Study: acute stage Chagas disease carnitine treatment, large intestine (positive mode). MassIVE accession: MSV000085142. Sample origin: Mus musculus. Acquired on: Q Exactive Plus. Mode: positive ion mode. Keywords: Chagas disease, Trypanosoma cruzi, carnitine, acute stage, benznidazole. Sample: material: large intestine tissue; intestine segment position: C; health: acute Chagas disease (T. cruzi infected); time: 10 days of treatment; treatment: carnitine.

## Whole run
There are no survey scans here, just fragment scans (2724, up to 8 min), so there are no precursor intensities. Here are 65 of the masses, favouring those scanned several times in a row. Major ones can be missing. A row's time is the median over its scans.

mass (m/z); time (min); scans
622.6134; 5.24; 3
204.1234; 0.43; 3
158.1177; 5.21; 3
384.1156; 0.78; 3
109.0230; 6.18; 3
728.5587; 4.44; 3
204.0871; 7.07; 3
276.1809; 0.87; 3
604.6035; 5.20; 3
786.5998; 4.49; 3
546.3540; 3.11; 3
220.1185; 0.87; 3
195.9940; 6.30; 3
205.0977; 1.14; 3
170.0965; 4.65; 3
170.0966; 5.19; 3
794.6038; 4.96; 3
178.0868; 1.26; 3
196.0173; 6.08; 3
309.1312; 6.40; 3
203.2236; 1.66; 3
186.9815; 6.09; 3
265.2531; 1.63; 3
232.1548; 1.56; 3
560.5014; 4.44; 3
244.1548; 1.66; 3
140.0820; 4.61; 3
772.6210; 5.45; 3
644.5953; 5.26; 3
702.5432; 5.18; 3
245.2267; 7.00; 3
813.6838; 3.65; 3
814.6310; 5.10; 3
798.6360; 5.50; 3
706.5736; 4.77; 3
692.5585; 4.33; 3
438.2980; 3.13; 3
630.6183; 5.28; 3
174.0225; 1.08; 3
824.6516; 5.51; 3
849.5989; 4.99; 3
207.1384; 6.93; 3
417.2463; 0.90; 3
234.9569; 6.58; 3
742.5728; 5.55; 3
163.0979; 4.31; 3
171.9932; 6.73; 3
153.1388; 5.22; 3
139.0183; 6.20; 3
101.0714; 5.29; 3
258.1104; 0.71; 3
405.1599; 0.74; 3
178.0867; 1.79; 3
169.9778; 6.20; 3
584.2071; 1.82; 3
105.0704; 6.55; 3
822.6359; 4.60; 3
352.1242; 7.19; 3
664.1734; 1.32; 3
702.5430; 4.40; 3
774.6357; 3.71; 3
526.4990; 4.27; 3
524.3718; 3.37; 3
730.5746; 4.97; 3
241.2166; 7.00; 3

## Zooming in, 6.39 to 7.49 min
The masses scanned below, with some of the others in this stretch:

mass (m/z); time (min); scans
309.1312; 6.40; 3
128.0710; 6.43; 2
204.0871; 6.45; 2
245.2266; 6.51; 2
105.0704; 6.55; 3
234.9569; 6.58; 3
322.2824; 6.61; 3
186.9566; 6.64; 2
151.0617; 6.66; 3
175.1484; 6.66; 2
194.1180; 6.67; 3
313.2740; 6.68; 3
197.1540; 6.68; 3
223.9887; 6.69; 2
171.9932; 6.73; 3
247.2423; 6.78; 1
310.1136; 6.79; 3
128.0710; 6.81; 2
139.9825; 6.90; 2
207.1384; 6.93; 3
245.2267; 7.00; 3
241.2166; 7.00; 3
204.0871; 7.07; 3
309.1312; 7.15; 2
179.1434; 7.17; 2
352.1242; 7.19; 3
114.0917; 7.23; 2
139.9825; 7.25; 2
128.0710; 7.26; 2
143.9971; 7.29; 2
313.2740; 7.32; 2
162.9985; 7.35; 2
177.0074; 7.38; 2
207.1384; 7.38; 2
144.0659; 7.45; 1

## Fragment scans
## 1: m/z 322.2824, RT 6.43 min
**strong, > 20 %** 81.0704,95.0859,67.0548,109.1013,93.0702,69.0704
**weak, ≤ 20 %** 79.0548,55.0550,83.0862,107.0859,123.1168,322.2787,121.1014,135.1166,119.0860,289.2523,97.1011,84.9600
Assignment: Fragments with one fitting formula: 121.1014 C9H13+, 119.0860 C9H11+, 109.1013 C8H13+, 107.0859 C8H11+, 97.1011 C7H13+, 95.0859 C7H11+, 93.0702 C7H9+, 83.0862 C6H11+, 81.0704 C6H9+, 79.0548 C6H7+, 69.0704 C5H9+, 67.0548 C5H7+, 55.0550 C4H7+.

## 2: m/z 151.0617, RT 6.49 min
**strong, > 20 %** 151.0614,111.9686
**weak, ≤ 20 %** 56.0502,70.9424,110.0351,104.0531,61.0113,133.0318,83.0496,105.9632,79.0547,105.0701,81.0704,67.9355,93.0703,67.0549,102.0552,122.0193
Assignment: Ion formula probably C6H7N4O+.

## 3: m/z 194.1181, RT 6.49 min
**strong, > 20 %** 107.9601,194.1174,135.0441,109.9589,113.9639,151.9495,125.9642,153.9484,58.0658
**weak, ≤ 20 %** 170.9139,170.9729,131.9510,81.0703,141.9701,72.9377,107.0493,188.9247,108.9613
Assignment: Ion C11H16NO2+, likely [M+H]+ of C11H15NO2; structure open. Some main peaks are unassigned, so the spectrum may be mixed.

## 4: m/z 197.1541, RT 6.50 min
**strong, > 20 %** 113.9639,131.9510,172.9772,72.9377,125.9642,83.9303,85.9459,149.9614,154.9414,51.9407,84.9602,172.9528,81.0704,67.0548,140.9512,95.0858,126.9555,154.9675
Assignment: Fragments with one fitting formula: 95.0858 C7H11+, 81.0704 C6H9+, 67.0548 C5H7+.

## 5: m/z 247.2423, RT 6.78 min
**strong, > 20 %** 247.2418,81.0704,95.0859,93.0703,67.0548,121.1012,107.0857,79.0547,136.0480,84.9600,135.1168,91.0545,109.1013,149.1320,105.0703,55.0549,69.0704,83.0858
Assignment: The ion is C18H31+.
Assigned peaks: m/z 55.0549 C4H7+; m/z 67.0548 C5H7+; m/z 69.0704 C5H9+; m/z 79.0547 C6H7+; m/z 81.0704 C6H9+; m/z 83.0858 C6H11+; m/z 91.0545 C7H7+; m/z 93.0703 C7H9+; m/z 95.0859 C7H11+; m/z 105.0703 C8H9+; m/z 107.0857 C8H11+; m/z 109.1013 C8H13+; m/z 121.1012 C9H13+; m/z 135.1168 C10H15+; m/z 149.1320 C11H17+; m/z 247.2418 precursor

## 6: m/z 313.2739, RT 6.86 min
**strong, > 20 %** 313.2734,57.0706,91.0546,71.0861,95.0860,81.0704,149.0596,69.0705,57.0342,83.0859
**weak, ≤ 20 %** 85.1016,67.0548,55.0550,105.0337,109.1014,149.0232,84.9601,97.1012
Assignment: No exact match. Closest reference: MG 22:0 ([M+H-H2O]+ 397.3676), shifted by -84.0939 (-C6H12). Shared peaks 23, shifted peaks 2. That gives C19H37O3+. The scaffold is a hypothesis.
Assigned peaks: m/z 55.0550 C4H7+; m/z 57.0342 C3H5O+; m/z 57.0706 C4H9+; m/z 67.0548 C5H7+; m/z 69.0705 C5H9+; m/z 71.0861 C5H11+; m/z 81.0704 C6H9+; m/z 83.0859 C6H11+; m/z 85.1016 C6H13+; m/z 91.0546 C7H7+; m/z 95.0860 C7H11+; m/z 97.1012 C7H13+; m/z 109.1014 C8H13+; m/z 313.2734 precursor

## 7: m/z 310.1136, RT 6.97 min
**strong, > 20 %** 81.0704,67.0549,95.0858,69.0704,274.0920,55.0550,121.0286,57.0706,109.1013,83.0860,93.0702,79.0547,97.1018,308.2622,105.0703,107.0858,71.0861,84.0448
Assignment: Ion C11H20NO9+, likely [M+H]+ of C11H19NO9; structure open. Class: Organooxygen compounds.
Assigned peaks: m/z 55.0550 C4H7+; m/z 57.0706 C4H9+; m/z 67.0549 C5H7+; m/z 69.0704 C5H9+; m/z 71.0861 C5H11+; m/z 79.0547 C6H7+; m/z 81.0704 C6H9+; m/z 83.0860 C6H11+; m/z 84.0448 C4H6NO+; m/z 93.0702 C7H9+; m/z 95.0858 C7H11+; m/z 97.1018 C7H13+; m/z 105.0703 C8H9+; m/z 107.0858 C8H11+; m/z 109.1013 C8H13+; m/z 121.0286 C7H5O2+; m/z 274.0920 C11H16NO7+

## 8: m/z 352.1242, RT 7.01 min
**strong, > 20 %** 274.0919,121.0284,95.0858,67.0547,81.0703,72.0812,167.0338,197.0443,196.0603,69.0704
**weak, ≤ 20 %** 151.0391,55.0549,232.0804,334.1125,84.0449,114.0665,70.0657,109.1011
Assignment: Ion C13H22NO10+, likely [M+H]+ of C13H21NO10; structure open. Class: Organooxygen compounds.
Assigned peaks: m/z 55.0549 C4H7+; m/z 67.0547 C5H7+; m/z 69.0704 C5H9+; m/z 70.0657 C4H8N+; m/z 72.0812 C4H10N+; m/z 81.0703 C6H9+; m/z 84.0449 C4H6NO+; m/z 95.0858 C7H11+; m/z 109.1011 C8H13+; m/z 121.0284 C7H5O2+; m/z 151.0391 C8H7O3+; m/z 167.0338 C8H7O4+; m/z 274.0919 C11H16NO7+; m/z 334.1125 C13H20NO9+
Ranked candidates for C13H21NO10 [M+H]+: 0.12 N-Acetyl-9-O-acetylneuraminic acid, CC(=O)NC1C(O)CC(O)(C(=O)O)OC1C(O)C(O)COC(C)=O; 0.10 CC(=O)NC1C(OC(C)=O)CC(O)(C(=O)O)OC1C(O)C(O)CO; 0.04 7-O-Acetyl-N-acetylneuraminic acid, CC(=O)NC1C(O)CC(O)(C(=O)O)OC1C(OC(C)=O)C(O)CO; 0.03 CC(=O)NC1C(O)CC(OC(C)=O)(C(=O)O)OC1C(O)C(O)CO; 0.71 none of these

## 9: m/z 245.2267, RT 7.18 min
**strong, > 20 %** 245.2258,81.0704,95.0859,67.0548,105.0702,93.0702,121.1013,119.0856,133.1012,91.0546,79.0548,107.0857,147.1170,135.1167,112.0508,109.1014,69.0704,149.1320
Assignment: Formula only (level 4): ion C18H29+; adduct uncertain.
Assigned peaks: m/z 67.0548 C5H7+; m/z 69.0704 C5H9+; m/z 79.0548 C6H7+; m/z 81.0704 C6H9+; m/z 91.0546 C7H7+; m/z 93.0702 C7H9+; m/z 95.0859 C7H11+; m/z 105.0702 C8H9+; m/z 107.0857 C8H11+; m/z 109.1014 C8H13+; m/z 119.0856 C9H11+; m/z 121.1013 C9H13+; m/z 133.1012 C10H13+; m/z 135.1167 C10H15+; m/z 147.1170 C11H15+; m/z 149.1320 C11H17+; m/z 245.2258 precursor

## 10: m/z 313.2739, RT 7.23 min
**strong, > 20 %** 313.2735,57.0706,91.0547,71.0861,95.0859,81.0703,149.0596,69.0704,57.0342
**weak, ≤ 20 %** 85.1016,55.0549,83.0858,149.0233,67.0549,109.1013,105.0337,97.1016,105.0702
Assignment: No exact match. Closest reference: MG 12:0 ([M+H-H2O]+ 257.2111), shifted by +56.0626 (+C4H8). (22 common, 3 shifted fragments) That gives C19H37O3+. Most simply C4H8 more (longer chain), position undetermined. The formula is firmer than the structure.
Assigned peaks: m/z 55.0549 C4H7+; m/z 57.0342 C3H5O+; m/z 57.0706 C4H9+; m/z 67.0549 C5H7+; m/z 69.0704 C5H9+; m/z 71.0861 C5H11+; m/z 81.0703 C6H9+; m/z 83.0858 C6H11+; m/z 85.1016 C6H13+; m/z 91.0547 C7H7+; m/z 95.0859 C7H11+; m/z 97.1016 C7H13+; m/z 105.0702 C8H9+; m/z 109.1013 C8H13+; m/z 313.2735 precursor

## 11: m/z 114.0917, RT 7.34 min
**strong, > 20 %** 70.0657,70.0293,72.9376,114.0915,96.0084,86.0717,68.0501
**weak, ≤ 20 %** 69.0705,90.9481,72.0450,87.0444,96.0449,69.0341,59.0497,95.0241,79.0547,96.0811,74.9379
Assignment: The ion is C6H12NO+. Possibly formed in the source.
Assigned peaks: m/z 59.0497 C3H7O+; m/z 68.0501 C4H6N+; m/z 69.0341 C4H5O+; m/z 69.0705 C5H9+; m/z 70.0293 C3H4NO+; m/z 70.0657 C4H8N+; m/z 72.0450 C3H6NO+; m/z 79.0547 C6H7+; m/z 96.0811 C6H10N+; m/z 114.0915 precursor

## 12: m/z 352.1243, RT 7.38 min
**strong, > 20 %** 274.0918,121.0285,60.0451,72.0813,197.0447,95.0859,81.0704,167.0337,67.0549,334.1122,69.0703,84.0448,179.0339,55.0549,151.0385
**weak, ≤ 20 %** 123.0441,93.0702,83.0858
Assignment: The ion is C13H22NO10+. Class: Organooxygen compounds.
Assigned peaks: m/z 55.0549 C4H7+; m/z 60.0451 C2H6NO+; m/z 67.0549 C5H7+; m/z 69.0703 C5H9+; m/z 72.0813 C4H10N+; m/z 81.0704 C6H9+; m/z 83.0858 C6H11+; m/z 84.0448 C4H6NO+; m/z 93.0702 C7H9+; m/z 95.0859 C7H11+; m/z 121.0285 C7H5O2+; m/z 123.0441 C7H7O2+; m/z 151.0385 C8H7O3+; m/z 167.0337 C8H7O4+; m/z 179.0339 C9H7O4+; m/z 274.0918 C11H16NO7+; m/z 334.1122 C13H20NO9+

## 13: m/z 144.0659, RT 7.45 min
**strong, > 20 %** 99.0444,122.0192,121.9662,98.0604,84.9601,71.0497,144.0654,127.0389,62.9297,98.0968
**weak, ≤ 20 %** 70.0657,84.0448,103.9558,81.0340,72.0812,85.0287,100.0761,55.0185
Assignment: The ion is C6H10NO3+.
Assigned peaks: m/z 55.0185 C3H3O+; m/z 71.0497 C4H7O+; m/z 81.0340 C5H5O+; m/z 85.0287 C4H5O2+; m/z 99.0444 C5H7O2+; m/z 127.0389 C6H7O3+; m/z 144.0654 precursor

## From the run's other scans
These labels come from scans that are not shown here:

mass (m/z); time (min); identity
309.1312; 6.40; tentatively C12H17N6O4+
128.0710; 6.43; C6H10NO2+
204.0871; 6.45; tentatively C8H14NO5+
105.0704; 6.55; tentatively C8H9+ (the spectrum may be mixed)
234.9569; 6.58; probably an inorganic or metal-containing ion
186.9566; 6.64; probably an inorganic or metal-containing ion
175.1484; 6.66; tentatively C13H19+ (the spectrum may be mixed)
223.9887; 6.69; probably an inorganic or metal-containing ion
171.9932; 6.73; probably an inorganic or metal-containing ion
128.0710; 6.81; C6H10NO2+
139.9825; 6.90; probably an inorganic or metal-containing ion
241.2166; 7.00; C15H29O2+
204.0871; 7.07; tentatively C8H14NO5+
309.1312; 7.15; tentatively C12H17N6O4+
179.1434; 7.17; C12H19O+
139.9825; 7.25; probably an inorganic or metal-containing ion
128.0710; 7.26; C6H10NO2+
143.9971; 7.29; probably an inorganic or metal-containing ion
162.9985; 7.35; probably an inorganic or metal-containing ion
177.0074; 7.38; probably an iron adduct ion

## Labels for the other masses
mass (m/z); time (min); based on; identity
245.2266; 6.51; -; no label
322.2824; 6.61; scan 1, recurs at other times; no label (perhaps background, or a peak's tail)
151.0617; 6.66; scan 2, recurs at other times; tentatively C6H7N4O+ (perhaps background, or a peak's tail)
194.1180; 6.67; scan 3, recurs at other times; probably C11H15NO2 [M+H]+ (the spectrum may be mixed) (perhaps background, or a peak's tail)
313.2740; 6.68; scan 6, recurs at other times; C19H37O3+ (perhaps background, or a peak's tail)
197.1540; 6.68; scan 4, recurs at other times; no label (perhaps background, or a peak's tail)
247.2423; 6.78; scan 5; C18H31+
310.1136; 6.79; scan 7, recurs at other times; probably C11H19NO9 [M+H]+ (perhaps background, or a peak's tail)
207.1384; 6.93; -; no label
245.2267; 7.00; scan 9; C18H29+
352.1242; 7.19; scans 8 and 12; probably C13H21NO10 [M+H]+
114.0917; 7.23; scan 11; C6H12NO+
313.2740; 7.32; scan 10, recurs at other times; C19H37O3+ (perhaps background, or a peak's tail)
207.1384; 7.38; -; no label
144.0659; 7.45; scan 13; C6H10NO3+